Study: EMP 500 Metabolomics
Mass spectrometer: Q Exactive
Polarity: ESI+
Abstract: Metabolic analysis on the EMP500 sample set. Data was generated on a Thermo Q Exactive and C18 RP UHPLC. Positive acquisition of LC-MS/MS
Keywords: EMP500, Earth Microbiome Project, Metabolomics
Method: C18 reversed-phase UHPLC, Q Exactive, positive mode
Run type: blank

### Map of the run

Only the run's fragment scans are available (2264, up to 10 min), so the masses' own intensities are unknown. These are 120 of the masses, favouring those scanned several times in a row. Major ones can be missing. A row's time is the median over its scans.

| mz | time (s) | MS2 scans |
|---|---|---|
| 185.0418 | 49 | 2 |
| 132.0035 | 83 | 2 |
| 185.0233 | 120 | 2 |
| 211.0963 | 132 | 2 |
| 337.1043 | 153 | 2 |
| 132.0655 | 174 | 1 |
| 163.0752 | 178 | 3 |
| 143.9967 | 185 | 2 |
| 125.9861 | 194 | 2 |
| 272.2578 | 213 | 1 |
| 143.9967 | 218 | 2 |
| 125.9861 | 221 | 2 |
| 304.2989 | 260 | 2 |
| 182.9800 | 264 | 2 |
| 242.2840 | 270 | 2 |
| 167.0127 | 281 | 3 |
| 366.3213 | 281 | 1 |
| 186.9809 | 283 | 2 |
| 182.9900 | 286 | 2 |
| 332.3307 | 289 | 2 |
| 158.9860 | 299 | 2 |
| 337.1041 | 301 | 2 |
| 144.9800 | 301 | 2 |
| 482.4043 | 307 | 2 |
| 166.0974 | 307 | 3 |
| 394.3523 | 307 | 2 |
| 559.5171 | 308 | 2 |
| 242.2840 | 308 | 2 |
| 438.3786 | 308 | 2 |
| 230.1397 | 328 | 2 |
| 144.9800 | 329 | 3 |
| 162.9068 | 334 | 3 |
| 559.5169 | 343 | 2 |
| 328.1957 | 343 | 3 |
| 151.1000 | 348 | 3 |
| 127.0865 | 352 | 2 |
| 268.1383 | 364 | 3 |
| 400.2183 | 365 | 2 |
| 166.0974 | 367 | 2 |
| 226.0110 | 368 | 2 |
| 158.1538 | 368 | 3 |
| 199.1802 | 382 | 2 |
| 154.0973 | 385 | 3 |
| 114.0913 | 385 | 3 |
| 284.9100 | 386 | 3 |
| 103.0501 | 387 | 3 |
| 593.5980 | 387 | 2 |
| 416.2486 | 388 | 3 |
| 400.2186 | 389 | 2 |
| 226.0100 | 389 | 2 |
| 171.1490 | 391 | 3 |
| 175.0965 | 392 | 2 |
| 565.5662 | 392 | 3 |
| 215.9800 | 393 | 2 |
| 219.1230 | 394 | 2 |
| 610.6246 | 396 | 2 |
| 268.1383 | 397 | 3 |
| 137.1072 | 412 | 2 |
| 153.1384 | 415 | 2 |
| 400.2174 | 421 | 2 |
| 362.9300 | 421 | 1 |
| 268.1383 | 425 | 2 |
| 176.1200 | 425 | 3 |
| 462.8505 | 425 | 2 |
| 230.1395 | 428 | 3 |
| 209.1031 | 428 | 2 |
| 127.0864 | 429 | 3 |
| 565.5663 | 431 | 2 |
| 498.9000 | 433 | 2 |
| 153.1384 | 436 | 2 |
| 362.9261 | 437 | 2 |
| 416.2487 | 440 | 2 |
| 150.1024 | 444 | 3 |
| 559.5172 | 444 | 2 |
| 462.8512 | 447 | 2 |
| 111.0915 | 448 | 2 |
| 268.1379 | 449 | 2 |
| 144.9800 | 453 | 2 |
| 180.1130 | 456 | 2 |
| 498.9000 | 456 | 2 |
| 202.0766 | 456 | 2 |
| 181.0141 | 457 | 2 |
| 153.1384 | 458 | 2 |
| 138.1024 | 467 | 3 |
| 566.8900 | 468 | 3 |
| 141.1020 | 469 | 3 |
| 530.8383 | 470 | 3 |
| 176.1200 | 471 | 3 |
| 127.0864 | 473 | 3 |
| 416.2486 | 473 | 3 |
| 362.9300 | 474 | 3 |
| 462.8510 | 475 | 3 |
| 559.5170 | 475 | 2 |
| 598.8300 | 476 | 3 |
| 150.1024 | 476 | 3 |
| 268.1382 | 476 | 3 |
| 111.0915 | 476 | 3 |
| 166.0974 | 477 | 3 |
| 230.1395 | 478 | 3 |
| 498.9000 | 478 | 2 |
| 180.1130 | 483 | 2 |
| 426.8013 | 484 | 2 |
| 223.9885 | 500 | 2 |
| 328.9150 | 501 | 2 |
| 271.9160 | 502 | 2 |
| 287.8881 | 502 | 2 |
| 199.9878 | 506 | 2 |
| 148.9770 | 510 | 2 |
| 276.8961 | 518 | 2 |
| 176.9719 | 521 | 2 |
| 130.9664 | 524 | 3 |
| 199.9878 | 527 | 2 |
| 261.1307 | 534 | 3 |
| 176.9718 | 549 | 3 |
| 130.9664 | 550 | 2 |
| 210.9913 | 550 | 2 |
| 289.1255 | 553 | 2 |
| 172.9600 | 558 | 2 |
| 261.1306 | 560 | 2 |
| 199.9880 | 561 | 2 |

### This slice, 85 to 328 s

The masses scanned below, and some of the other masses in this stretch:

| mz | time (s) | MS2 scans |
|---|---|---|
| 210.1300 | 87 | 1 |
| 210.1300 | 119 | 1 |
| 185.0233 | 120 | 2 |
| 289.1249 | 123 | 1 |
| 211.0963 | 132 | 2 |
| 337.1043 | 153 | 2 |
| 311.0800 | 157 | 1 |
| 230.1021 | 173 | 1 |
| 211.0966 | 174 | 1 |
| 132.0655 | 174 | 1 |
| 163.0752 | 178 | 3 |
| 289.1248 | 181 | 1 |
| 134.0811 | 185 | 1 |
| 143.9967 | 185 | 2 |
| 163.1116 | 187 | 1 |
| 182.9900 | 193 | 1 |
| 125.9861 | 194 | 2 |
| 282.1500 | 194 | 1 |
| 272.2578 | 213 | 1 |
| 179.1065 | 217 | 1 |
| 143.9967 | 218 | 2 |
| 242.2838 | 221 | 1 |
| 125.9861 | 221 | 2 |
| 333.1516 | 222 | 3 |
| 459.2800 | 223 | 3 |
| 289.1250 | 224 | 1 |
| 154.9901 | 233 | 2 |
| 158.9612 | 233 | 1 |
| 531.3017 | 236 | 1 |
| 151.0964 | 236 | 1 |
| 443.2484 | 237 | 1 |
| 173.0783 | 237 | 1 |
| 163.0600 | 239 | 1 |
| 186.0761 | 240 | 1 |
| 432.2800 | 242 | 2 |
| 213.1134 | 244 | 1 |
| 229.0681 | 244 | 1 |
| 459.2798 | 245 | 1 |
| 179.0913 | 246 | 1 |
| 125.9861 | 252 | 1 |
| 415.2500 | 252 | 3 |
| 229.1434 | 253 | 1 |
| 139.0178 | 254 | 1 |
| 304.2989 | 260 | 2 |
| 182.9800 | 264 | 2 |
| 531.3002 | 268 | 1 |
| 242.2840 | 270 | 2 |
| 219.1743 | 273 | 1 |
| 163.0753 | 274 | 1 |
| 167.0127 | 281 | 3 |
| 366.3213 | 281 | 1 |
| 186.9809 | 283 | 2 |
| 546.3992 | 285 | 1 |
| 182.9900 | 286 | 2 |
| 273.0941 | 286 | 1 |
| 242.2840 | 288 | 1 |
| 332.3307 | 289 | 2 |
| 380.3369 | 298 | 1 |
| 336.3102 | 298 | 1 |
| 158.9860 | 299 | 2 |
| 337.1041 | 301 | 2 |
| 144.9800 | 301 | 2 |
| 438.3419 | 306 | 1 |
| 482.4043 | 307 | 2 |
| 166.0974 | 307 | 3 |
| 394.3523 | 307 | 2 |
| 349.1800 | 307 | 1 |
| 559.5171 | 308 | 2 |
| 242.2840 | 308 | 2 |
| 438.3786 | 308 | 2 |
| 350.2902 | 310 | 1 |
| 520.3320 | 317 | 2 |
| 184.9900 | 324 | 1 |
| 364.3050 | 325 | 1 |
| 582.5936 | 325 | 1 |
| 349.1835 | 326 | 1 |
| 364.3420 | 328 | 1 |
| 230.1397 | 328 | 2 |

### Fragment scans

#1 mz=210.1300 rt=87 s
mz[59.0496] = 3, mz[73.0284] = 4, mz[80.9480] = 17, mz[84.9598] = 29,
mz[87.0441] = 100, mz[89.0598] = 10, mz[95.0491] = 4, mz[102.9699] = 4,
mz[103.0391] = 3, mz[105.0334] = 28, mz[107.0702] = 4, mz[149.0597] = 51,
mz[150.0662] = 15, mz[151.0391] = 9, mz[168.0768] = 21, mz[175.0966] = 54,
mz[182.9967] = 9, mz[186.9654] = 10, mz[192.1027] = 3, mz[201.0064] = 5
No confident match or formula.

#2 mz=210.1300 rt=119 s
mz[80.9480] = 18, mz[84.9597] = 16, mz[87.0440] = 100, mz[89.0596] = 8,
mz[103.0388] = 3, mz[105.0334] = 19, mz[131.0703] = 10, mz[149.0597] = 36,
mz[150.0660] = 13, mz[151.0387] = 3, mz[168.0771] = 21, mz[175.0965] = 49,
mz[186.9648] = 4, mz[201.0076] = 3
Unknown.

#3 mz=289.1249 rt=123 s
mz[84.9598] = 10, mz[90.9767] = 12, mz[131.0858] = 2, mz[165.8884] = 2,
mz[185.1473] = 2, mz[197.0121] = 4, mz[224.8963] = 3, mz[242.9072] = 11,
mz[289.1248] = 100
Reads as inorganic or metal-containing ion. A better scan would help confirm this. (p = 0.78)

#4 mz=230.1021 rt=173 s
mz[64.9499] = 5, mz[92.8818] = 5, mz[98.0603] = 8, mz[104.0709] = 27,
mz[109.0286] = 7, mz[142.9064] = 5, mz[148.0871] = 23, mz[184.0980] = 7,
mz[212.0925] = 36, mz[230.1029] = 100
Ion formula C10H16NO5+; adduct and structure open. A better scan would help confirm this. (p = 0.97).
Annotated peaks: m/z 98.0603 C5H8NO+; m/z 104.0709 C4H10NO2+; m/z 109.0286 C6H5O2+; m/z 212.0925 C10H14NO4+; m/z 230.1029 precursor

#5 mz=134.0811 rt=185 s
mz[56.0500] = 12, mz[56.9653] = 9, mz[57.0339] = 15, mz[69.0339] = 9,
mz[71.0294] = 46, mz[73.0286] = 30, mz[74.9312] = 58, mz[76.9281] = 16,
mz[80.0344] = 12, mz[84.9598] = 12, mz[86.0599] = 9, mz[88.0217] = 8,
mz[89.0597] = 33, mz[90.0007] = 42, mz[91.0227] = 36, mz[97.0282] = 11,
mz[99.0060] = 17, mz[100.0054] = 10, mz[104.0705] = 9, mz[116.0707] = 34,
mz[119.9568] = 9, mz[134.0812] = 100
Ion formula C5H12NO3+; adduct and structure open.

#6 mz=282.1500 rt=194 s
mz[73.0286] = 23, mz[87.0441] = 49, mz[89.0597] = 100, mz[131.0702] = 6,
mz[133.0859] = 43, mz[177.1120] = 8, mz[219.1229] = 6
Fragments with one fitting formula: 131.0702 C6H11O3+, 89.0597 C4H9O2+, 87.0441 C4H7O2+, 73.0286 C3H5O2+. Often a marker: 89.0597 (polyethylene glycol unit); isomers are possible.

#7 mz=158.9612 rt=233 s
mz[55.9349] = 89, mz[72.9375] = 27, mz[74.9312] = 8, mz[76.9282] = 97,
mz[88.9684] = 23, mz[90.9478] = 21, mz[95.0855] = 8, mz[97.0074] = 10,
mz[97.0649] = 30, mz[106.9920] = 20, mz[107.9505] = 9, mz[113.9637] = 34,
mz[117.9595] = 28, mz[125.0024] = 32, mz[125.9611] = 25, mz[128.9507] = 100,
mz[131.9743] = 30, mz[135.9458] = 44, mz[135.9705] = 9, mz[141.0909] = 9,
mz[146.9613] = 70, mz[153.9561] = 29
Reads as inorganic or metal-containing ion. (p = 0.80)

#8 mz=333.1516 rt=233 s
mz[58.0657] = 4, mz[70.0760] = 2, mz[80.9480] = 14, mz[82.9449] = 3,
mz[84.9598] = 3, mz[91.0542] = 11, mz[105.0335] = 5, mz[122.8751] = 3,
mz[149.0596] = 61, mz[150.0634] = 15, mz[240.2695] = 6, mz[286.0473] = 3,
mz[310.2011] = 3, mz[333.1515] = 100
Tentative composition C18H22NO5+. The selected precursor is its M+1 isotope peak. (p = 0.73)

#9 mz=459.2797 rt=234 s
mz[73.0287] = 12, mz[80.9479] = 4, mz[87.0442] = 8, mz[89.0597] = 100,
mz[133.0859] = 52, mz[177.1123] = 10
Tentatively decaethylene glycol, OCCOCCOCCOCCOCCOCCOCCOCCOCCOCCO (C20H42O11, [M+H]+). (p = 0.67).
Candidates for C20H42O11 [M+H]+, with the chance of each: decaethylene glycol, OCCOCCOCCOCCOCCOCCOCCOCCOCCOCCO: 0.67; other: 0.33
Annotated peaks: m/z 73.0287 C3H5O2+; m/z 87.0442 C4H7O2+; m/z 89.0597 C4H9O2+; m/z 177.1123 C8H17O4+

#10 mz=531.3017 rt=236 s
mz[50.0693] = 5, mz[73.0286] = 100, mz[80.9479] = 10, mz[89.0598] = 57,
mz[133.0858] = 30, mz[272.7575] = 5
Tentative composition C23H47O13+. (p = 0.70).
Candidates for C23H46O13 [M+H]+, with the chance of each: O=C(O)CCOCCOCCOCCOCCOCCOCCOCCOCCOCCOCCO: 0.11; O=COCCOCCOCCOCCOCCOCCOCCOCCOCCOCCOCCO (in silico): 0.07; COC(=O)COCCOCCOCCOCCOCCOCCOCCOCCOCCOCCO: 0.06; other: 0.76
Annotated peaks: m/z 73.0286 C3H5O2+; m/z 89.0598 C4H9O2+

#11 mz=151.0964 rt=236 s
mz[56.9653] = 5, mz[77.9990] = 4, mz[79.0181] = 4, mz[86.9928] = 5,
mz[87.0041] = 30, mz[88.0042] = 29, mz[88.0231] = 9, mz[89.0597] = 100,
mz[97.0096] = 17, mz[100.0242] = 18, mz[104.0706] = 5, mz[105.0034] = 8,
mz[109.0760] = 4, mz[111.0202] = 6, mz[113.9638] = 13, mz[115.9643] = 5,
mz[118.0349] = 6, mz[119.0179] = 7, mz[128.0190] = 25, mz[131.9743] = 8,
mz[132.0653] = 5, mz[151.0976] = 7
Likely Triethylene glycol, OCCOCCOCCO (C6H14O4, [M+H]+). Some main peaks are unassigned, so the spectrum may be mixed.

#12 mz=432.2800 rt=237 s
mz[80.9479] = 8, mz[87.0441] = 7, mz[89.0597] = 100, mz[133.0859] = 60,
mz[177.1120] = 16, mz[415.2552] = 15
Likely Nonaethylene glycol, OCCOCCOCCOCCOCCOCCOCCOCCOCCO (C18H38O10, [M+NH4]+). (p = 0.88).
Candidates for C18H38O10 [M+NH4]+, with the chance of each: Nonaethylene glycol, OCCOCCOCCOCCOCCOCCOCCOCCOCCO: 0.88; other: 0.12
Annotated peaks: m/z 87.0441 C4H7O2+; m/z 89.0597 C4H9O2+ (piece *CCOCCO); m/z 177.1120 C8H17O4+ (piece *CCOCCOCCOCCO); m/z 415.2552 C18H39O10+

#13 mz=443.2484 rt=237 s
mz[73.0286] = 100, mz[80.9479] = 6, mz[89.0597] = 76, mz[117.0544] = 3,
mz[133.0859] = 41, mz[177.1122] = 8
Ion C19H39O11+, likely [M+H]+ of C19H38O11; structure open. (p = 0.76).
Candidates for C19H38O11 [M+H]+, with the chance of each: O=COCCOCCOCCOCCOCCOCCOCCOCCOCCO (in silico): 0.17; O=C(O)CCOCCOCCOCCOCCOCCOCCOCCOCCO: 0.05; other: 0.78
Annotated peaks: m/z 73.0286 C3H5O2+; m/z 89.0597 C4H9O2+; m/z 177.1122 C8H17O4+

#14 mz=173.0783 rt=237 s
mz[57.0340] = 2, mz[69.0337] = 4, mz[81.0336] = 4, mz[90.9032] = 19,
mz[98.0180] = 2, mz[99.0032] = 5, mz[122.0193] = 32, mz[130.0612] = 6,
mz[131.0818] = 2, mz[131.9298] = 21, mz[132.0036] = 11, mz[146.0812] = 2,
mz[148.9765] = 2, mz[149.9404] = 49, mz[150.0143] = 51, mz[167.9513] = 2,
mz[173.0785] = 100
Tentative composition C6H14NaO4+. A better scan would help confirm this. Some main peaks are unassigned, so the spectrum may be mixed.

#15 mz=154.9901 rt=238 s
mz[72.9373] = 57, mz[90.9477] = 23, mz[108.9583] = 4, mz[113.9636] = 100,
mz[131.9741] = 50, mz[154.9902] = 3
Reads as inorganic or metal-containing ion. (p = 0.80)

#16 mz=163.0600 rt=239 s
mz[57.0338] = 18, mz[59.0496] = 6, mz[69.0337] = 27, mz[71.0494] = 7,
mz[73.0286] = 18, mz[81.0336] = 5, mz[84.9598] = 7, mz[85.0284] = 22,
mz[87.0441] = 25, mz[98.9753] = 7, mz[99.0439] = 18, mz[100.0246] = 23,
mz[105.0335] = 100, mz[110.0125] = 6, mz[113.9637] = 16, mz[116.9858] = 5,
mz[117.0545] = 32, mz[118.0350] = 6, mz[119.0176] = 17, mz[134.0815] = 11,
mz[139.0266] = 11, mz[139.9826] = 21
Tentative composition C6H11O5+.

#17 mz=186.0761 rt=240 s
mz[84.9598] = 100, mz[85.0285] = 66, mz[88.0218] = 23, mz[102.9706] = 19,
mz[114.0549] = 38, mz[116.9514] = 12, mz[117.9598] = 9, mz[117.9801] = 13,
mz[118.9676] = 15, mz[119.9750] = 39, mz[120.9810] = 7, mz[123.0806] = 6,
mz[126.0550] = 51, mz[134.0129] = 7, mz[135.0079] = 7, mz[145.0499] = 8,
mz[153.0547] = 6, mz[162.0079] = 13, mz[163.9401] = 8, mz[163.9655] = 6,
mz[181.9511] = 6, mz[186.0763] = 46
Ion formula C8H12NO4+; adduct and structure open.

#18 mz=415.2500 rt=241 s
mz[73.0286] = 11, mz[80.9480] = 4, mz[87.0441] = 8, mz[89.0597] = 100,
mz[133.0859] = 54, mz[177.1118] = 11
Fragments with one fitting formula: 89.0597 C4H9O2+, 87.0441 C4H7O2+, 73.0286 C3H5O2+. Often a marker: 89.0597 (polyethylene glycol unit); isomers are possible. Ranked ion formulas (unconfirmed): C22H39O5S+ 0.36.

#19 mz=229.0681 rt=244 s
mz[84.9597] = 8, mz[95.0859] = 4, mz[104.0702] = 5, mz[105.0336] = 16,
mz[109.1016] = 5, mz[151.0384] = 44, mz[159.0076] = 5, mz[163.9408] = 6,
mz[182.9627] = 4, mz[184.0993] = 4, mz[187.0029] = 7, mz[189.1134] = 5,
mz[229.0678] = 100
No annotation.

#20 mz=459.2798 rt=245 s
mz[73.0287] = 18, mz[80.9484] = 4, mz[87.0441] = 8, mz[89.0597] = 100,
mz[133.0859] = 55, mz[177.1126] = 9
Tentatively decaethylene glycol, OCCOCCOCCOCCOCCOCCOCCOCCOCCOCCO (C20H42O11, [M+H]+). (p = 0.67).
Candidates for C20H42O11 [M+H]+, with the chance of each: decaethylene glycol, OCCOCCOCCOCCOCCOCCOCCOCCOCCOCCO: 0.67; other: 0.33
Annotated peaks: m/z 73.0287 C3H5O2+; m/z 87.0441 C4H7O2+; m/z 89.0597 C4H9O2+; m/z 177.1126 C8H17O4+

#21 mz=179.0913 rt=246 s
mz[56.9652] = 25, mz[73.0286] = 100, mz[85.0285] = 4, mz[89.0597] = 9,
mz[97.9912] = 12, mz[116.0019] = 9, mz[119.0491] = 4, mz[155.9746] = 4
Tentative composition C7H15O5+. (p = 0.63).
Candidates for C7H14O5 [M+H]+, with the chance of each: 2-[2-(2-hydroxyethoxy)ethoxy]ethyl formate, O=COCCOCCOCCO: 0.40; other: 0.60
Annotated peaks: m/z 73.0286 C3H5O2+; m/z 85.0285 C4H5O2+; m/z 89.0597 C4H9O2+

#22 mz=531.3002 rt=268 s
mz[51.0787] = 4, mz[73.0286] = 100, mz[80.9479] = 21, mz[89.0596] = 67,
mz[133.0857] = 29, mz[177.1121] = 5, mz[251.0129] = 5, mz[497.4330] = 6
Tentative composition C23H47O13+. (p = 0.70).
Candidates for C23H46O13 [M+H]+, with the chance of each: O=C(O)CCOCCOCCOCCOCCOCCOCCOCCOCCOCCOCCO: 0.11; O=COCCOCCOCCOCCOCCOCCOCCOCCOCCOCCOCCO (in silico): 0.07; COC(=O)COCCOCCOCCOCCOCCOCCOCCOCCOCCOCCO: 0.06; other: 0.76
Annotated peaks: m/z 73.0286 C3H5O2+; m/z 89.0596 C4H9O2+; m/z 177.1121 C8H17O4+

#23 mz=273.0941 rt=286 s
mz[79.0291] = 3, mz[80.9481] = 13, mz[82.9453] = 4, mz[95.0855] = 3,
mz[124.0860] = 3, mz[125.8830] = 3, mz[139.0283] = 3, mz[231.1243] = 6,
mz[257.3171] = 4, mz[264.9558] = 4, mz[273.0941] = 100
Fragments with one fitting formula: 95.0855 C7H11+, 79.0291 C4H3N2+.

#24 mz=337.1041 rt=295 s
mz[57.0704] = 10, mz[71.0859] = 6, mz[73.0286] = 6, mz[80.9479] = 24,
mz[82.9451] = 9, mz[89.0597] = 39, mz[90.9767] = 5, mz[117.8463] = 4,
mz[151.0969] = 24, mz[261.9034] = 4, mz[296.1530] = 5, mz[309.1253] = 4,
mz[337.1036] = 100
Tentative composition C18H18NaO5+. Possibly formed in the source.

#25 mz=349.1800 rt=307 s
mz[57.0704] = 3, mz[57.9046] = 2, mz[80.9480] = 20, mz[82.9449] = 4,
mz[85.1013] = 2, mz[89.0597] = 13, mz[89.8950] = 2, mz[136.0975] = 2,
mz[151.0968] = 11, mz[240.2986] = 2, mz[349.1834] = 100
Fragments with one fitting formula: 136.0975 C5H14NO3+, 89.0597 C4H9O2+, 85.1013 C6H13+, 57.0704 C4H9+. Often a marker: 89.0597 (polyethylene glycol unit); isomers are possible.

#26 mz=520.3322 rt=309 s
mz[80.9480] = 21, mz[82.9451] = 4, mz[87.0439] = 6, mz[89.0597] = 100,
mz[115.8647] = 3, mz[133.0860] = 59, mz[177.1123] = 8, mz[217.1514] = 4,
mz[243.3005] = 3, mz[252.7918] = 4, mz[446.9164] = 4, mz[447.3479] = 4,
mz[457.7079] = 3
Likely undecaethylene glycol, OCCOCCOCCOCCOCCOCCOCCOCCOCCOCCOCCO or a close isomer (C22H46O12, [M+NH4]+). (p = 0.87).
Candidates for C22H46O12 [M+NH4]+, with the chance of each: undecaethylene glycol, OCCOCCOCCOCCOCCOCCOCCOCCOCCOCCOCCO: 0.39; other: 0.61
Annotated peaks: m/z 87.0439 C4H7O2+; m/z 89.0597 C4H9O2+; m/z 177.1123 C8H17O4+

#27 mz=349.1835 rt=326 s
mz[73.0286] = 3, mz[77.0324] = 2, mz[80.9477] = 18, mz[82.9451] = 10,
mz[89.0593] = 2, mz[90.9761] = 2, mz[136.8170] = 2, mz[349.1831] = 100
Ion formula C14H30NaO8+; adduct and structure open. Another ion of the same compound would help confirm this.

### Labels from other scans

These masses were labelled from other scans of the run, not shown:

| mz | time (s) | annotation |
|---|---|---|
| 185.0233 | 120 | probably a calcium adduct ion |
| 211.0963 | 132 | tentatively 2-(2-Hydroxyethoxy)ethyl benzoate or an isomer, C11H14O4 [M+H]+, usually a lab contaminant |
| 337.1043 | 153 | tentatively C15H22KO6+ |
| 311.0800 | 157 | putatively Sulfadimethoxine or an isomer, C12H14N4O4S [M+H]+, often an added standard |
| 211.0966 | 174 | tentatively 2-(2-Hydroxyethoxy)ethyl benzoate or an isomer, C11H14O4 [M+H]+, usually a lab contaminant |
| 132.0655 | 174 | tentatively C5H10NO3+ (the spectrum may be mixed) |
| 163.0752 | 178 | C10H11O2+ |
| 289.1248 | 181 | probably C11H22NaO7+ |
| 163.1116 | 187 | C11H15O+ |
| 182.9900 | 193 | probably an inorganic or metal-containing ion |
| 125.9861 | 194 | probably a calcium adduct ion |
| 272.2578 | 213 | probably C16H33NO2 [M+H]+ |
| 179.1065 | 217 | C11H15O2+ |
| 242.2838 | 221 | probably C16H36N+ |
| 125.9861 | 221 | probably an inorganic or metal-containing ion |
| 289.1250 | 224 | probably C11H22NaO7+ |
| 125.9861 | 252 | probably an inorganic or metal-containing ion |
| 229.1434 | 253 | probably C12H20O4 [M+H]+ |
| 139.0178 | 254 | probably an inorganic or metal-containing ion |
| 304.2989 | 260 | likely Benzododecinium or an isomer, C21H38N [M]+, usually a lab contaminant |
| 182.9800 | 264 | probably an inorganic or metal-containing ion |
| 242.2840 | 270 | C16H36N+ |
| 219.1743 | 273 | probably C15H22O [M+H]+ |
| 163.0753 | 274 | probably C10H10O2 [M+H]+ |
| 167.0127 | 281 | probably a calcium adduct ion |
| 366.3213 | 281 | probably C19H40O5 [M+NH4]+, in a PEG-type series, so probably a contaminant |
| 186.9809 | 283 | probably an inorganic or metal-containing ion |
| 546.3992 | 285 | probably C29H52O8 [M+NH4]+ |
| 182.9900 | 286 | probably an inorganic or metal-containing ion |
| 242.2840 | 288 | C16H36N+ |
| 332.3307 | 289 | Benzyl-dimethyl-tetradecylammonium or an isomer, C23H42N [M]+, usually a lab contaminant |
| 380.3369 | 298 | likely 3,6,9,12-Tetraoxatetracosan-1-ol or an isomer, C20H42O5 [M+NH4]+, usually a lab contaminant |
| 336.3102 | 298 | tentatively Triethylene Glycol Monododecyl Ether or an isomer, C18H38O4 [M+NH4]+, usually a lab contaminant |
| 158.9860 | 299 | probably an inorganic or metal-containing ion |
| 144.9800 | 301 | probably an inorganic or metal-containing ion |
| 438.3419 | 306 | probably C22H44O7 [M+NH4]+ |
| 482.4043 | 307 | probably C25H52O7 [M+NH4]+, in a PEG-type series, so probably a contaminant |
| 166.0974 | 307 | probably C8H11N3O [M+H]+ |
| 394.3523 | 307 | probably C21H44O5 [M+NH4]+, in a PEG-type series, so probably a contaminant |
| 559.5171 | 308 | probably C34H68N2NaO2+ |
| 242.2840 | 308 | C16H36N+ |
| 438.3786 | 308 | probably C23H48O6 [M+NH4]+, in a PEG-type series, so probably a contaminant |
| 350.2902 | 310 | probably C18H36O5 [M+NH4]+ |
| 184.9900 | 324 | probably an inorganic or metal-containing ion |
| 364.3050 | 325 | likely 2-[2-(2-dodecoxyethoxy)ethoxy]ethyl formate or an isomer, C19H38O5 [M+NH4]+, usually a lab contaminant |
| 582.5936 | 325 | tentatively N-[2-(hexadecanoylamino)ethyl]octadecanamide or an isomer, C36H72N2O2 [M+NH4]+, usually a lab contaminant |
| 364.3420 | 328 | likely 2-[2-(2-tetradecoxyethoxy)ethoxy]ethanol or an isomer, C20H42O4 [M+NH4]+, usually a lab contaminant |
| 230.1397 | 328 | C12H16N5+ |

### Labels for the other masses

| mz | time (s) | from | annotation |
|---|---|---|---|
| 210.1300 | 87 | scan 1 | not assigned |
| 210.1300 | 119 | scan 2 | not assigned |
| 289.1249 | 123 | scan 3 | probably an inorganic or metal-containing ion |
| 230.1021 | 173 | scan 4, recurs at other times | probably C10H16NO5+ (perhaps background, or a peak's tail) |
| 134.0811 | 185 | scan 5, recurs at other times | probably C5H12NO3+ (perhaps background, or a peak's tail) |
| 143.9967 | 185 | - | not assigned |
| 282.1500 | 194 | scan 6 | not assigned |
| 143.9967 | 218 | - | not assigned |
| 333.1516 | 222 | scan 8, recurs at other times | perhaps an isotope peak of C18H22NO5+ (perhaps background, or a peak's tail) |
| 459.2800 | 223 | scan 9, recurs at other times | tentatively decaethylene glycol, C20H42O11 [M+H]+, usually a lab contaminant (perhaps background, or a peak's tail) |
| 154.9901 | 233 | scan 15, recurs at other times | probably an inorganic or metal-containing ion (perhaps background, or a peak's tail) |
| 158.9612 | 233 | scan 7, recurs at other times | probably an inorganic or metal-containing ion (perhaps background, or a peak's tail) |
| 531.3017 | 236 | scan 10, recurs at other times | tentatively C23H47O13+ (perhaps background, or a peak's tail) |
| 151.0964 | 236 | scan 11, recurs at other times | likely Triethylene glycol, C6H14O4 [M+H]+ (the spectrum may be mixed), usually a lab contaminant (perhaps background, or a peak's tail) |
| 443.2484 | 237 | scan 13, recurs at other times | probably C19H38O11 [M+H]+ (perhaps background, or a peak's tail) |
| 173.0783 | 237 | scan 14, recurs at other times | tentatively C6H14NaO4+ (the spectrum may be mixed) (perhaps background, or a peak's tail) |
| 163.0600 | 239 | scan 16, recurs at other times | tentatively C6H11O5+ (perhaps background, or a peak's tail) |
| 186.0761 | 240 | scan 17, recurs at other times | probably C8H12NO4+ (perhaps background, or a peak's tail) |
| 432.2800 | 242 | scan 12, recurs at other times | likely Nonaethylene glycol, C18H38O10 [M+NH4]+, usually a lab contaminant (perhaps background, or a peak's tail) |
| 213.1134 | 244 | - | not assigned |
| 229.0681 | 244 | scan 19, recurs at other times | not assigned (perhaps background, or a peak's tail) |
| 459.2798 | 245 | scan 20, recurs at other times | tentatively decaethylene glycol, C20H42O11 [M+H]+, usually a lab contaminant (perhaps background, or a peak's tail) |
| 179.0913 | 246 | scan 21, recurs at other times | tentatively C7H15O5+ (perhaps background, or a peak's tail) |
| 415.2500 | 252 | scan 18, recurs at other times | not assigned (perhaps background, or a peak's tail) |
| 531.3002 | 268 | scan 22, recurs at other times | tentatively C23H47O13+ (perhaps background, or a peak's tail) |
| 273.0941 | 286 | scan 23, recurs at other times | not assigned (perhaps background, or a peak's tail) |
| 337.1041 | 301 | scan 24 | tentatively C18H18NaO5+ |
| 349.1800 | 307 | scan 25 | not assigned |
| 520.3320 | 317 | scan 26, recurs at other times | likely undecaethylene glycol or an isomer, C22H46O12 [M+NH4]+, usually a lab contaminant (perhaps background, or a peak's tail) |
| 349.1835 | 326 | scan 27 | probably C14H30NaO8+ |